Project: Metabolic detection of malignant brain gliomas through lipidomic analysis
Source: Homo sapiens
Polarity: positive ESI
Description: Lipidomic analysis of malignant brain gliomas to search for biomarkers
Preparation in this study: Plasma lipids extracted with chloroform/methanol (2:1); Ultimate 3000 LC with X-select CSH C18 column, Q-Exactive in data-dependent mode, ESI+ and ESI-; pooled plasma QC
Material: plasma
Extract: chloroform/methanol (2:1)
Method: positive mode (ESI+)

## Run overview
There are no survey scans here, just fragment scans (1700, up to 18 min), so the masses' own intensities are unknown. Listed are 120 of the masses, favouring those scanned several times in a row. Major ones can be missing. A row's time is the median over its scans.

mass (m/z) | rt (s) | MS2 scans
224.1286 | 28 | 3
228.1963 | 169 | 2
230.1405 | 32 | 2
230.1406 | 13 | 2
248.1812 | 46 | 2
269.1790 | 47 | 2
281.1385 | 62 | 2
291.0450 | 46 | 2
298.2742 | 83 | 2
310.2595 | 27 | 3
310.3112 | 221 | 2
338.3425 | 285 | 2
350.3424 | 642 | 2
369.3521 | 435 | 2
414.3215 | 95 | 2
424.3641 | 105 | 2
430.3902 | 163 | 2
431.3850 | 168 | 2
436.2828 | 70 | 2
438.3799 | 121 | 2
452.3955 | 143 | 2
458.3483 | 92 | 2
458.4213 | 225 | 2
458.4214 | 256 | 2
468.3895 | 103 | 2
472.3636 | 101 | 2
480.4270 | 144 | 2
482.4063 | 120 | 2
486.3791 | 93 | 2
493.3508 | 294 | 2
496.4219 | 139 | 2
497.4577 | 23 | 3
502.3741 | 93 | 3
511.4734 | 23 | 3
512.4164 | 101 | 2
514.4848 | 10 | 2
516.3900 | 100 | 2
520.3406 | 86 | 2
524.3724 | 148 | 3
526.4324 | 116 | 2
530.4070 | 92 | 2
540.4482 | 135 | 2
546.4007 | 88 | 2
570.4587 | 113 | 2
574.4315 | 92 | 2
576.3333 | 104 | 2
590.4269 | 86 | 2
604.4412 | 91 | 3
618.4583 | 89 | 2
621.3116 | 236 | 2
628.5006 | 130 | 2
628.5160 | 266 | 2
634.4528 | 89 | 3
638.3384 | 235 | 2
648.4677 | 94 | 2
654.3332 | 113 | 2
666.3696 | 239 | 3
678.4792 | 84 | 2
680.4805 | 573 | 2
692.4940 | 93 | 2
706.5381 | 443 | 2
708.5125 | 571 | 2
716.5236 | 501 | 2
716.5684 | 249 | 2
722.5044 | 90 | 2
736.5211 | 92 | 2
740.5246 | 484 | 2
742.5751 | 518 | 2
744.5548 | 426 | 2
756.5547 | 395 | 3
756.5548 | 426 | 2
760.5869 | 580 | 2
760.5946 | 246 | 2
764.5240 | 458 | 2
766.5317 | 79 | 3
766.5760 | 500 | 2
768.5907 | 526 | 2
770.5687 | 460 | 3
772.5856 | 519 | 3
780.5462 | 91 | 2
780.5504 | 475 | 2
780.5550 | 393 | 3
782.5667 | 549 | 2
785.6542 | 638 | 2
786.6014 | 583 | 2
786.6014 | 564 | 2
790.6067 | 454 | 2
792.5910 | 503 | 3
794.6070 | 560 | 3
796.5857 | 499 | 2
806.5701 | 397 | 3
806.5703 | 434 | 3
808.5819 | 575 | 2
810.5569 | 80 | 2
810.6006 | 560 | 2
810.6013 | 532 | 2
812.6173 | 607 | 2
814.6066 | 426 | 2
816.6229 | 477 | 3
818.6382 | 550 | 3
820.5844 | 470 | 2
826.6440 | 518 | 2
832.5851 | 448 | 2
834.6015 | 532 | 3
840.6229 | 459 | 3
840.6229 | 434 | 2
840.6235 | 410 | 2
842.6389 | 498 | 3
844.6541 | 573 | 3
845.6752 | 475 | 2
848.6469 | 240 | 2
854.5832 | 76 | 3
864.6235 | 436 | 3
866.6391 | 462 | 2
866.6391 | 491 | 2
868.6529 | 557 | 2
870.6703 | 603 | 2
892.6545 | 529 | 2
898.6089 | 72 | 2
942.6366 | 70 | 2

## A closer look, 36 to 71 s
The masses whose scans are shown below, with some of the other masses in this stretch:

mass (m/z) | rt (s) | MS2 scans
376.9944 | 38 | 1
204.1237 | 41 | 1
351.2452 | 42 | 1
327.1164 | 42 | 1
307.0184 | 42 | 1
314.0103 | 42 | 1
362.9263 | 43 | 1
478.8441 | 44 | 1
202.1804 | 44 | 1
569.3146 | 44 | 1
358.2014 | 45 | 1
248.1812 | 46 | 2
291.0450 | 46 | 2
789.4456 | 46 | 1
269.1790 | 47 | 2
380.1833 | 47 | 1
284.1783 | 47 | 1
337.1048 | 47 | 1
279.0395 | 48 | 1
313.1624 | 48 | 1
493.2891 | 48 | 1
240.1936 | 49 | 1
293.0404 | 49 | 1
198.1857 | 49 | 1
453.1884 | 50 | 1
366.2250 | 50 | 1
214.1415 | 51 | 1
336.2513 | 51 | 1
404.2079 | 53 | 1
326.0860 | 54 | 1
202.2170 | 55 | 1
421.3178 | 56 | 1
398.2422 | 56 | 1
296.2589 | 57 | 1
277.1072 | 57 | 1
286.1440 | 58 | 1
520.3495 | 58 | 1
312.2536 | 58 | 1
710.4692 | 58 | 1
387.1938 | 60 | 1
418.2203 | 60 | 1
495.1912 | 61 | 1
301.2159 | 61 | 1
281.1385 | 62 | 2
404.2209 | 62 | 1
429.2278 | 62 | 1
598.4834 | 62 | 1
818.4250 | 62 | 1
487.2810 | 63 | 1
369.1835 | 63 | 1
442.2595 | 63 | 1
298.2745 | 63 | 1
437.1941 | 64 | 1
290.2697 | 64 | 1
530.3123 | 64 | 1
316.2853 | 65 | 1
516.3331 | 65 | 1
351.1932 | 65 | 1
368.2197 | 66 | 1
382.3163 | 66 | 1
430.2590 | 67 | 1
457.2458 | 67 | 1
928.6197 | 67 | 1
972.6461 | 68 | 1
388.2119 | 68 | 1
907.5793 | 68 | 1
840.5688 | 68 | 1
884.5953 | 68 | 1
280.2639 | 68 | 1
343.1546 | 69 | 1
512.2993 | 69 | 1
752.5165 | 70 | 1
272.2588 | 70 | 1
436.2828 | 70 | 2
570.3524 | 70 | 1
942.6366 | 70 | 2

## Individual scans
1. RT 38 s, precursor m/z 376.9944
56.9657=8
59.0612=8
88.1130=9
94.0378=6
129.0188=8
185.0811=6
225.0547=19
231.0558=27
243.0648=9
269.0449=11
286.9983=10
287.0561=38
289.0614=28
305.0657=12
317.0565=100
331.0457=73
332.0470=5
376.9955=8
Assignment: Small ions: 88.1130 C5H14N+, 59.0612 C2H7N2+.

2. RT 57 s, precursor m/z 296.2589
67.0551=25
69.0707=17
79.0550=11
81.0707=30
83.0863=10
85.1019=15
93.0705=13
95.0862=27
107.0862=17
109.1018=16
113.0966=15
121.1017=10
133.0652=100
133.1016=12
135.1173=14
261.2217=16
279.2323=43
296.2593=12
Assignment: The ion is C18H34NO2+.
Peaks:
67.0551 = C5H7+
69.0707 = C5H9+
79.0550 = C6H7+
81.0707 = C6H9+
83.0863 = C6H11+
85.1019 = C6H13+
93.0705 = C7H9+
95.0862 = C7H11+
107.0862 = C8H11+ (loss of C10H23NO2)
109.1018 = C8H13+ (loss of C10H21NO2)
113.0966 = C7H13O+ (loss of C11H21NO)
121.1017 = C9H13+ (loss of C9H21NO2)
133.0652 = C9H9O+
133.1016 = C10H13+
135.1173 = C10H15+ (loss of C8H19NO2)
261.2217 = C18H29O+ (loss of H2O + NH3)
279.2323 = C18H31O2+ (loss of NH3)
296.2593 = C18H34NO2+ precursor

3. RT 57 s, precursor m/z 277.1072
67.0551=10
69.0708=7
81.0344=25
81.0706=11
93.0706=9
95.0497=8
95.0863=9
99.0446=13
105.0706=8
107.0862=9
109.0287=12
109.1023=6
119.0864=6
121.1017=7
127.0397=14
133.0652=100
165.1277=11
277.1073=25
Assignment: The ion is C15H17O5+.
Peaks:
67.0551 = C5H7+
69.0708 = C5H9+
81.0344 = C5H5O+ (loss of C10H12O4)
81.0706 = C6H9+ (loss of C9H8O5)
93.0706 = C7H9+ (loss of C8H8O5)
95.0497 = C6H7O+ (loss of C9H10O4)
95.0863 = C7H11+ (loss of C8H6O5)
99.0446 = C5H7O2+ (loss of C10H10O3)
105.0706 = C8H9+ (loss of C7H8O5)
107.0862 = C8H11+ (loss of C7H6O5)
109.0287 = C6H5O2+ (loss of C9H12O3)
109.1023 = C8H13+ (loss of C7H4O5)
119.0864 = C9H11+ (loss of C6H6O5)
121.1017 = C9H13+ (loss of C6H4O5)
127.0397 = C6H7O3+ (loss of C9H10O2)
133.0652 = C9H9O+ (loss of C6H8O4)
277.1073 = C15H17O5+ precursor

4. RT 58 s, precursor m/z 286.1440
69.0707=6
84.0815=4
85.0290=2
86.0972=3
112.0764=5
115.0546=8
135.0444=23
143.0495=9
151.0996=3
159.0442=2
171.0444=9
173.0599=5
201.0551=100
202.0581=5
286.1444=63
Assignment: [M+H]+, C17H19NO3, O=C(C=CC=Cc1ccc2c(c1)OCO2)N1CCCCC1, Piperine [level 2] Regioisomers cannot be ruled out by MS2.
Peaks:
69.0707 = C5H9+
84.0815 = C5H10N+ tetrahydropyridinium (piperidine type)
86.0972 = C5H12N+ (piece *N1CCCCC1)
112.0764 = C6H10NO+ (piece *C(=O)N1CCCCC1)
115.0546 = C9H7+ (loss of C8H13NO3)
135.0444 = C8H7O2+ (loss of C9H13NO)
143.0495 = C10H7O+ (loss of C7H13NO2)
159.0442 = C10H7O2+ (loss of C7H13NO)
171.0444 = C11H7O2+ (loss of C6H13NO)
173.0599 = C11H9O2+ (piece *C=CC=Cc1ccc2c(c1)OCO2)
201.0551 = C12H9O3+ (piece *C(=O)C=CC=Cc1ccc2c(c1)OCO2)
286.1444 = C17H20NO3+ precursor

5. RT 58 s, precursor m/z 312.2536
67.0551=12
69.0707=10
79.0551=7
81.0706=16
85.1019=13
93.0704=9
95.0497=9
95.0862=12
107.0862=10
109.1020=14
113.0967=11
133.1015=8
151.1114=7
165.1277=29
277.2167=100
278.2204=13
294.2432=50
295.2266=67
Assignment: The ion is C18H34NO3+.
Peaks:
67.0551 = C5H7+
69.0707 = C5H9+
79.0551 = C6H7+
81.0706 = C6H9+
85.1019 = C6H13+
93.0704 = C7H9+
95.0497 = C6H7O+
95.0862 = C7H11+
107.0862 = C8H11+
109.1020 = C8H13+
113.0967 = C7H13O+ (loss of C11H21NO2)
133.1015 = C10H13+
165.1277 = C11H17O+ (loss of C7H17NO2)
277.2167 = C18H29O2+ (loss of H2O + NH3)
294.2432 = C18H32NO2+ (loss of H2O)

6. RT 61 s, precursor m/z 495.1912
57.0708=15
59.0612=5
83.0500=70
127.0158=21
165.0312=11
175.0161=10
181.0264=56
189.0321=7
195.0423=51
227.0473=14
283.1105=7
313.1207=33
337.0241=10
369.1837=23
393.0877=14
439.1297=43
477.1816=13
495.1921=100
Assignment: Losses from the precursor: H2O to 477.1816, C4H8 to 439.1297. Small ions: 83.0500 C5H7O+, 59.0612 C2H7N2+, 57.0708 C4H9+.

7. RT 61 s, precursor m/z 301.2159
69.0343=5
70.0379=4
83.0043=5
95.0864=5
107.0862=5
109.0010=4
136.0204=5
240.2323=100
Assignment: The ion is C20H29O2+. This scan alone may not settle the call. Some main peaks are unassigned, so the spectrum may be mixed.

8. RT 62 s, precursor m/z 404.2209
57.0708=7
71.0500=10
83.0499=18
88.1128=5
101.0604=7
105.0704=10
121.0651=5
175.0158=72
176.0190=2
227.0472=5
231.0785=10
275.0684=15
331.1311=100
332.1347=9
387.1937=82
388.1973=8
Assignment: Reads as metal adduct ion.

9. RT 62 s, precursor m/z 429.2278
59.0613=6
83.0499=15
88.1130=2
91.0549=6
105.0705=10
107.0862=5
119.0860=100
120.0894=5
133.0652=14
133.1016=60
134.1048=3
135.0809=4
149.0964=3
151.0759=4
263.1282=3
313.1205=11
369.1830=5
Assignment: C25H33O6+; most likely C25H32O6 as [M+H]+. No structure assigned.
Peaks:
83.0499 = C5H7O+
91.0549 = C7H7+
105.0705 = C8H9+
107.0862 = C8H11+
119.0860 = C9H11+
133.0652 = C9H9O+
133.1016 = C10H13+
Possible structures for C25H32O6 [M+H]+ (probability):
Cc1ccc(C2OC3COC(c4ccc(C(C)C)cc4)OC3C(C(O)CO)O2)cc1C (0.10)
other (0.90)

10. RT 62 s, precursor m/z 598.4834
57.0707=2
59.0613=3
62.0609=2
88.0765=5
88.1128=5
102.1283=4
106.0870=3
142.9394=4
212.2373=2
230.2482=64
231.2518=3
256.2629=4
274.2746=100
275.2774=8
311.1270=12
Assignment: Small ions: 88.1128 C5H14N+, 88.0765 C4H10NO+.

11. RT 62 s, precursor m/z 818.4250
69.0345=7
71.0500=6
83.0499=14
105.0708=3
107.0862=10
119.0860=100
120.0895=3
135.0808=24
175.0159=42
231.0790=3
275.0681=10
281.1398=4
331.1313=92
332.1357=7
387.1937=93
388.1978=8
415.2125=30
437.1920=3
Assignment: Small ions: 119.0860 C9H11+, 107.0862 C8H11+, 83.0499 C5H7O+, 71.0500 C4H7O+, 69.0345 C4H5O+.

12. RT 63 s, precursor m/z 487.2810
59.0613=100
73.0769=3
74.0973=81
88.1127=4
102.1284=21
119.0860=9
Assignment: Tentative formulas, best first: C27H39N2O6+, score 0.61. If C27H39N2O6+: fragments: 119.0860 C9H11+, 102.1284 C6H16N+, 88.1127 C5H14N+, 74.0973 C4H12N+, 59.0613 C2H7N2+.

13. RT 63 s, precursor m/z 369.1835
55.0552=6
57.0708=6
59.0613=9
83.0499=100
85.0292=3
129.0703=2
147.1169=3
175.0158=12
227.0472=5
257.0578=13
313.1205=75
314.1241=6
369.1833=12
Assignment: Tentative formulas, best first: C19H30O5P+, score 0.69; C24H26NaO2+, score 0.10. If right, neutral C19H29O5P, [M+H]+. If C19H30O5P+: assigned ions: 313.1205 C15H22O5P+, 257.0578 C11H14O5P+, 227.0472 C10H12O4P+, 175.0158 C6H8O4P+, 83.0499 C5H7O+, 57.0708 C4H9+, 55.0552 C4H7+.

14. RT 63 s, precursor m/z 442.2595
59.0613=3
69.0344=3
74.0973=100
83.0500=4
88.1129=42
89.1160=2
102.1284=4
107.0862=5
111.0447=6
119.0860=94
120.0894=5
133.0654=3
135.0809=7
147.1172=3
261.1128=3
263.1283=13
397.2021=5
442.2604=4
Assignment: Tentative formulas, best first: C26H36NO5+, score 0.87. If C26H36NO5+: assigned product ions: 397.2021 C24H29O5+, 263.1283 C15H19O4+, 135.0809 C9H11O+, 119.0860 C9H11+, 111.0447 C6H7O2+, 107.0862 C8H11+, 102.1284 C6H16N+, 88.1129 C5H14N+, 74.0973 C4H12N+.

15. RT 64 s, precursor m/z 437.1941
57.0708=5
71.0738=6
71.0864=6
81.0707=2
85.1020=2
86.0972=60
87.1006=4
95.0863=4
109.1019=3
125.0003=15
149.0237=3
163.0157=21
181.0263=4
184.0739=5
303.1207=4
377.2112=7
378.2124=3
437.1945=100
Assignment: Small ions: 95.0863 C7H11+, 86.0972 C5H12N+, 71.0864 C5H11+, 57.0708 C4H9+.

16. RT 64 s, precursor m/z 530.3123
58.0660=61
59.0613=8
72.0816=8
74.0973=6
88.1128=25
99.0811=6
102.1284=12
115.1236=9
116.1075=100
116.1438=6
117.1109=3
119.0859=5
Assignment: Small ions: 119.0859 C9H11+, 116.1438 C7H18N+, 116.1075 C6H14NO+, 115.1236 C6H15N2+, 102.1284 C6H16N+, 99.0811 C6H11O+, 88.1128 C5H14N+, 74.0973 C4H12N+, 72.0816 C4H10N+, 59.0613 C2H7N2+, 58.0660 C3H8N+.

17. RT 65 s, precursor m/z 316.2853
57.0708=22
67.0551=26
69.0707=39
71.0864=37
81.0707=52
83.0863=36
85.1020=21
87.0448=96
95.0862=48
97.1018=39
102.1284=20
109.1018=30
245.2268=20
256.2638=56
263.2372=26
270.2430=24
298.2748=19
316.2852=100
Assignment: The ion is C18H38NO3+.
Peaks:
57.0708 = C4H9+
67.0551 = C5H7+
69.0707 = C5H9+
71.0864 = C5H11+
81.0707 = C6H9+
83.0863 = C6H11+
85.1020 = C6H13+
87.0448 = C4H7O2+
95.0862 = C7H11+
97.1018 = C7H13+
109.1018 = C8H13+
245.2268 = C18H29+
256.2638 = C16H34NO+ (loss of C2H4O2)
298.2748 = C18H36NO2+ (loss of H2O)
316.2852 = C18H38NO3+ precursor

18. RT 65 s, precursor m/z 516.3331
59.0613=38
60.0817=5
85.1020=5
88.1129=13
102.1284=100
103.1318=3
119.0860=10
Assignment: Small ions: 119.0860 C9H11+, 102.1284 C6H16N+, 88.1129 C5H14N+, 59.0613 C2H7N2+.

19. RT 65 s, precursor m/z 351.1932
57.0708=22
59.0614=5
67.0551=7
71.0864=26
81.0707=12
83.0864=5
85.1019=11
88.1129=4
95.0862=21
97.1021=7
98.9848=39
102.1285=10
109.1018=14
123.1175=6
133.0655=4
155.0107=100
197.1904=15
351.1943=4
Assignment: A weak lead: LPA 13:0, C16H33O7P, [M+H-H2O]+.
Peaks:
57.0708 = C4H9+
67.0551 = C5H7+
71.0864 = C5H11+
81.0707 = C6H9+
83.0864 = C6H11+
85.1019 = C6H13+
95.0862 = C7H11+
97.1021 = C7H13+
98.9848 = H4O4P+
109.1018 = C8H13+
123.1175 = C9H15+
133.0655 = C9H9O+
155.0107 = C3H8O5P+ (loss of C13H24O)
197.1904 = C13H25O+ (loss of C3H7O5P)
351.1943 = C16H32O6P+ precursor

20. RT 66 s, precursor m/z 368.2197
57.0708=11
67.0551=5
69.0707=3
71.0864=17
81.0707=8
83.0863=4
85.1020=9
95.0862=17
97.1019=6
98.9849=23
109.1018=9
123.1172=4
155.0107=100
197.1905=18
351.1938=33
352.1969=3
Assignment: Ion formula probably C16H35NO6P+. This ion alone may not settle the call.
Peaks:
57.0708 = C4H9+
67.0551 = C5H7+
71.0864 = C5H11+
81.0707 = C6H9+
85.1020 = C6H13+
95.0862 = C7H11+
97.1019 = C7H13+
98.9849 = H4O4P+
109.1018 = C8H13+
123.1172 = C9H15+
155.0107 = C3H8O5P+
197.1905 = C13H25O+ (loss of C3H10NO5P)
351.1938 = C16H32O6P+ (loss of NH3)

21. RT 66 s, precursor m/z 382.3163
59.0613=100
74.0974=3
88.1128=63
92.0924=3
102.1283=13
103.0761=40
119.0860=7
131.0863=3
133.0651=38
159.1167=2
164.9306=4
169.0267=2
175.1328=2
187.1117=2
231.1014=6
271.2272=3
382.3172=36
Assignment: Small ions: 119.0860 C9H11+, 103.0761 C5H11O2+, 102.1283 C6H16N+, 88.1128 C5H14N+, 59.0613 C2H7N2+.

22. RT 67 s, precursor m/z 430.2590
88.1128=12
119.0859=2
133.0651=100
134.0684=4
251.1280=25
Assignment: Tentative formulas, best first: C25H36NO5+, score 0.89. If C25H36NO5+: peaks explained: 251.1280 C14H19O4+, 133.0651 C9H9O+, 88.1128 C5H14N+.

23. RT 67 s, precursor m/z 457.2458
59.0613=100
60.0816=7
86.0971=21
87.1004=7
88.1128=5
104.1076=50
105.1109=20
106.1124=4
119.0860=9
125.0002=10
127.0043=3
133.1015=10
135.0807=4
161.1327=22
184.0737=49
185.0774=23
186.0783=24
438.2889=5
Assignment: Small ions: 161.1327 C12H17+, 133.1015 C10H13+, 119.0860 C9H11+, 104.1076 C5H14NO+, 88.1128 C5H14N+, 86.0971 C5H12N+, 60.0816 C3H10N+, 59.0613 C2H7N2+.

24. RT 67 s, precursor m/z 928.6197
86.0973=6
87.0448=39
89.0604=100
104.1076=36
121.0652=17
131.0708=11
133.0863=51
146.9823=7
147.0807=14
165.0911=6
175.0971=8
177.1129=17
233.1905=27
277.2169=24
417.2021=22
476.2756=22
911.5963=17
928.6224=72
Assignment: Ion formula probably C46H90NO17+. This scan alone may not settle the call.
Peaks:
87.0448 = C4H7O2+
89.0604 = C4H9O2+
121.0652 = C8H9O+
131.0708 = C6H11O3+
133.0863 = C6H13O3+
147.0807 = C10H11O+
165.0911 = C10H13O2+
175.0971 = C8H15O4+
177.1129 = C8H17O4+
233.1905 = C16H25O+
277.2169 = C18H29O2+
417.2021 = C19H31NO9+•
476.2756 = C34H36O2+•
911.5963 = C46H87O17+ (loss of NH3)
928.6224 = C46H90NO17+ precursor

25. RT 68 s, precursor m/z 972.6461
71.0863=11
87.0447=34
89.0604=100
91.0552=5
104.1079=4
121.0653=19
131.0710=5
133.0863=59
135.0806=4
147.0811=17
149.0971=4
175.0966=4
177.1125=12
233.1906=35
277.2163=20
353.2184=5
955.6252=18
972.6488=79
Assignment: Ion formula probably C48H94NO18+.
Peaks:
71.0863 = C5H11+
87.0447 = C4H7O2+
89.0604 = C4H9O2+
91.0552 = C7H7+
121.0653 = C8H9O+
131.0710 = C6H11O3+
133.0863 = C6H13O3+
147.0811 = C10H11O+
175.0966 = C8H15O4+
177.1125 = C8H17O4+
233.1906 = C16H25O+
353.2184 = C16H33O8+
955.6252 = C48H91O18+ (loss of NH3)
972.6488 = C48H94NO18+ precursor
Possible structures for C48H90O18 [M+NH4]+ (probability):
CC(C)(C)CC(C)(C)c1ccc(OCCOCCOCCOCCOCCOCCOCCOCCOCCOCCOCCOCCOCCOCCOCCOCCOCCO)cc1 (0.41)
CCCCCCCCc1ccc(OCCOCCOCCOCCOCCOCCOCCOCCOCCOCCOCCOCCOCCOCCOCCOCCOCCO)cc1 (0.09)
other (0.50)

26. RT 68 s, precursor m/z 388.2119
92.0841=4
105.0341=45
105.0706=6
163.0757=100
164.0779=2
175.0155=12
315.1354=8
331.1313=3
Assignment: C22H30NO5+; most likely C22H26O5 as [M+NH4]+. No structure assigned.
Peaks:
105.0341 = C7H5O+
105.0706 = C8H9+
163.0757 = C10H11O2+

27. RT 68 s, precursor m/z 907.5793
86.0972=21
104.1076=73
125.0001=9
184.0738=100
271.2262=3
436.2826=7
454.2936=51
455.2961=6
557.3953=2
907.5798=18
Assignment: Ion formula probably C42H89N2O14P2+. Class: Glycerophospholipids.
Peaks:
86.0972 = C5H12N+
104.1076 = C5H14NO+
125.0001 = C2H6O4P+
184.0738 = C5H15NO4P+
907.5798 = C42H89N2O14P2+ precursor

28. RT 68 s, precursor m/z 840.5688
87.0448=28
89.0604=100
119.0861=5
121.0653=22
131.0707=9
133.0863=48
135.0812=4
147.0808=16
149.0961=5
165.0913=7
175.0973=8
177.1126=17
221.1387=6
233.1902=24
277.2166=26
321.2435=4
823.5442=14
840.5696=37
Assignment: C42H82NO15+; most likely C42H78O15 as [M+NH4]+. No structure assigned.
Peaks:
87.0448 = C4H7O2+
89.0604 = C4H9O2+
119.0861 = C9H11+
121.0653 = C8H9O+
131.0707 = C6H11O3+
133.0863 = C6H13O3+
135.0812 = C9H11O+
147.0808 = C10H11O+
149.0961 = C10H13O+
165.0913 = C10H13O2+
175.0973 = C8H15O4+
177.1126 = C8H17O4+
221.1387 = C10H21O5+
233.1902 = C16H25O+
277.2166 = C18H29O2+
823.5442 = C42H79O15+ (loss of NH3)
840.5696 = C42H82NO15+ precursor

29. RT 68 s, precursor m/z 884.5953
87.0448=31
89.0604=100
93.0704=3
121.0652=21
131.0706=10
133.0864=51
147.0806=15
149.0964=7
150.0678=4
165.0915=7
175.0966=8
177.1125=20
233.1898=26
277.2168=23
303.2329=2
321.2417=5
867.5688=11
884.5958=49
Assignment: [M+NH4]+ of C44H82O16; best candidate, uncertain: CC(C)(C)CC(C)(C)c1ccc(OCCOCCOCCOCCOCCOCCOCCOCCOCCOCCOCCOCCOCCOCCOCCO)cc1.
Peaks:
87.0448 = C4H7O2+
89.0604 = C4H9O2+
121.0652 = C8H9O+
131.0706 = C6H11O3+
133.0864 = C6H13O3+
147.0806 = C10H11O+
149.0964 = C10H13O+
165.0915 = C10H13O2+
175.0966 = C8H15O4+
177.1125 = C8H17O4+
277.2168 = C18H29O2+
867.5688 = C44H83O16+ (loss of NH3)
884.5958 = C44H86NO16+ precursor
Possible structures for C44H82O16 [M+NH4]+ (probability):
CC(C)(C)CC(C)(C)c1ccc(OCCOCCOCCOCCOCCOCCOCCOCCOCCOCCOCCOCCOCCOCCOCCO)cc1 (0.56)
other (0.44)

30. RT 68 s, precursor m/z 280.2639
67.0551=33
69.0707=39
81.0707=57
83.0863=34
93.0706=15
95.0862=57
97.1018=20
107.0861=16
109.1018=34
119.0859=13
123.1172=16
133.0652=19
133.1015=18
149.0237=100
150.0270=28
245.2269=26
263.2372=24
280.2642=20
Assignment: The ion is C18H34NO+.
Peaks:
67.0551 = C5H7+
69.0707 = C5H9+
81.0707 = C6H9+ (loss of C12H25NO)
83.0863 = C6H11+ (loss of C12H23NO)
93.0706 = C7H9+ (loss of C11H25NO)
95.0862 = C7H11+ (loss of C11H23NO)
97.1018 = C7H13+ (loss of C11H21NO)
107.0861 = C8H11+ (loss of C10H23NO)
109.1018 = C8H13+ (loss of C10H21NO)
119.0859 = C9H11+
123.1172 = C9H15+ (loss of C9H19NO)
133.1015 = C10H13+
245.2269 = C18H29+ (loss of H2O + NH3)
263.2372 = C18H31O+ (loss of NH3)
280.2642 = C18H34NO+ precursor

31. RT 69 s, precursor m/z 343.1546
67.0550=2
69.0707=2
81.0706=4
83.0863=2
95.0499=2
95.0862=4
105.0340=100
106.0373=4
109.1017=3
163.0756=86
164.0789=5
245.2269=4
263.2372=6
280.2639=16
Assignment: [M+H]+ of C20H22O5; best candidate, uncertain: Di(propylene glycol) dibenzoate, CC(COCC(C)OC(=O)c1ccccc1)OC(=O)c1ccccc1. Class: Benzene and substituted derivatives.
Peaks:
105.0340 = C7H5O+
163.0756 = C10H11O2+ (loss of C10H12O3)
Possible structures for C20H22O5 [M+H]+ (probability):
Di(propylene glycol) dibenzoate, CC(COCC(C)OC(=O)c1ccccc1)OC(=O)c1ccccc1 (0.59)
2-(2-benzoyloxypropoxy)propyl benzoate, CC(COC(=O)c1ccccc1)OCC(C)OC(=O)c1ccccc1 (0.11)
3-(3-benzoyloxypropoxy)propyl benzoate, O=C(OCCCOCCCOC(=O)c1ccccc1)c1ccccc1 (0.10)
2-(1-benzoyloxypropan-2-yloxy)propyl benzoate, CC(COC(=O)c1ccccc1)OC(C)COC(=O)c1ccccc1 (0.09)
other (0.11)

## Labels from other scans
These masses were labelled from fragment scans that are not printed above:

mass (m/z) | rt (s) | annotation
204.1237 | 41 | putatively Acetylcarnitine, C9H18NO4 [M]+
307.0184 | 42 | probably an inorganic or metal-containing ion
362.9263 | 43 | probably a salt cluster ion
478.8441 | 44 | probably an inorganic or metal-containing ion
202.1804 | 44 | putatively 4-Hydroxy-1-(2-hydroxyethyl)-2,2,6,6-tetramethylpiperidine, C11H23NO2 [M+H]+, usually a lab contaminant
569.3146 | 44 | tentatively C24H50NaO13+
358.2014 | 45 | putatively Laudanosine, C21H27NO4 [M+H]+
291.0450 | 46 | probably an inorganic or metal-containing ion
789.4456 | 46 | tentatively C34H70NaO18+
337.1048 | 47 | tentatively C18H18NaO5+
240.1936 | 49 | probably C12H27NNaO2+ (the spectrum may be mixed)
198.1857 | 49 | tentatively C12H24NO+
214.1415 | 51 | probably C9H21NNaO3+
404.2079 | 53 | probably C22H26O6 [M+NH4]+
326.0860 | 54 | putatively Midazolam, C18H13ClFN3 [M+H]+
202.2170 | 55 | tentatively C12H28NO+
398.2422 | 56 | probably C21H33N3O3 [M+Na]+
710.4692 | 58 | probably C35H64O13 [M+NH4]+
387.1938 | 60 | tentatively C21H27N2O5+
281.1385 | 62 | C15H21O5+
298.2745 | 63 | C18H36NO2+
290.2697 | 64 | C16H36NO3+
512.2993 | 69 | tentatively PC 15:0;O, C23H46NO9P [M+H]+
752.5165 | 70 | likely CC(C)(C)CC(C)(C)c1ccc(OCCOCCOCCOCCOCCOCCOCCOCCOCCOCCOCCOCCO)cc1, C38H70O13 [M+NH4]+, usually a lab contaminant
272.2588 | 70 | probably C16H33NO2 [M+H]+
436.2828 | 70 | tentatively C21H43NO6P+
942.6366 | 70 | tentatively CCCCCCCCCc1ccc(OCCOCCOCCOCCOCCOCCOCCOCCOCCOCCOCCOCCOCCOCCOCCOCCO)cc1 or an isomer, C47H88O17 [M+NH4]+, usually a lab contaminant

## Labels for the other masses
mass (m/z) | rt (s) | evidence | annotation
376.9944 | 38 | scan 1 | unknown
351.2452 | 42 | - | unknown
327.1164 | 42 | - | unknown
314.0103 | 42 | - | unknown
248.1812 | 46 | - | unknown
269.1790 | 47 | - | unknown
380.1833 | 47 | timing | probably [M+Na]+ of the molecule that gives 358.2014 (putatively Laudanosine)
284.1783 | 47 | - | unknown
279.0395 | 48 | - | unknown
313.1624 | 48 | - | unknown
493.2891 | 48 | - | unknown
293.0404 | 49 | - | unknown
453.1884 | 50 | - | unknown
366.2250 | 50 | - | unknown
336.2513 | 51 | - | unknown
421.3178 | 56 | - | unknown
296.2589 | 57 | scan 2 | C18H34NO2+
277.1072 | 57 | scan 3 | C15H17O5+
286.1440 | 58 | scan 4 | putatively Piperine, C17H19NO3 [M+H]+
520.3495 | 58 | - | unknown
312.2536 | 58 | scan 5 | C18H34NO3+
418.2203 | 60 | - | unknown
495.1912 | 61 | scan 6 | unknown
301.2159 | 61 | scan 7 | probably C20H29O2+ (the spectrum may be mixed)
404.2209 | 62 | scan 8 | probably a metal adduct ion
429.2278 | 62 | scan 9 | probably C25H32O6 [M+H]+
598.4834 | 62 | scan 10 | unknown
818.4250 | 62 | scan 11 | unknown
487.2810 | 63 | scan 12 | unknown
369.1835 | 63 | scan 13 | unknown
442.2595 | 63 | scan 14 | unknown
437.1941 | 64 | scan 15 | unknown
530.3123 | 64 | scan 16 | unknown
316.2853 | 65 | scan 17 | C18H38NO3+
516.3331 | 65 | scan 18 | unknown
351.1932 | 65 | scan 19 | tentatively LPA 13:0, C16H33O7P [M+H-H2O]+
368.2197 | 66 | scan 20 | tentatively C16H35NO6P+
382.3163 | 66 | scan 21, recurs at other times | unknown (perhaps background, or a peak's tail)
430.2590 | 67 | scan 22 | unknown
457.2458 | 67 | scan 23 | unknown
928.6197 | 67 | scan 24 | tentatively C46H90NO17+, in a PEG-type series, so probably a contaminant
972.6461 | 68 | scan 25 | tentatively C48H94NO18+, in a PEG-type series, so probably a contaminant
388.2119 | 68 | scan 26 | probably C22H26O5 [M+NH4]+
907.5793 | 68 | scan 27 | tentatively C42H89N2O14P2+
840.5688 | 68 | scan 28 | probably C42H78O15 [M+NH4]+, in a PEG-type series, so probably a contaminant
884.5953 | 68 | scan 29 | tentatively CC(C)(C)CC(C)(C)c1ccc(OCCOCCOCCOCCOCCOCCOCCOCCOCCOCCOCCOCCOCCOCCOCCO)cc1, C44H82O16 [M+NH4]+, usually a lab contaminant
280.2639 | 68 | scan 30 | C18H34NO+
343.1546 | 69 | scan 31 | tentatively Di(propylene glycol) dibenzoate, C20H22O5 [M+H]+, usually a lab contaminant
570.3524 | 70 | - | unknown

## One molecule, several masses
- At 45 s, 2 masses probably come from one molecule, putatively Laudanosine (C21H27NO4): 358.2014 [M+H]+ and 380.1833 [M+Na]+.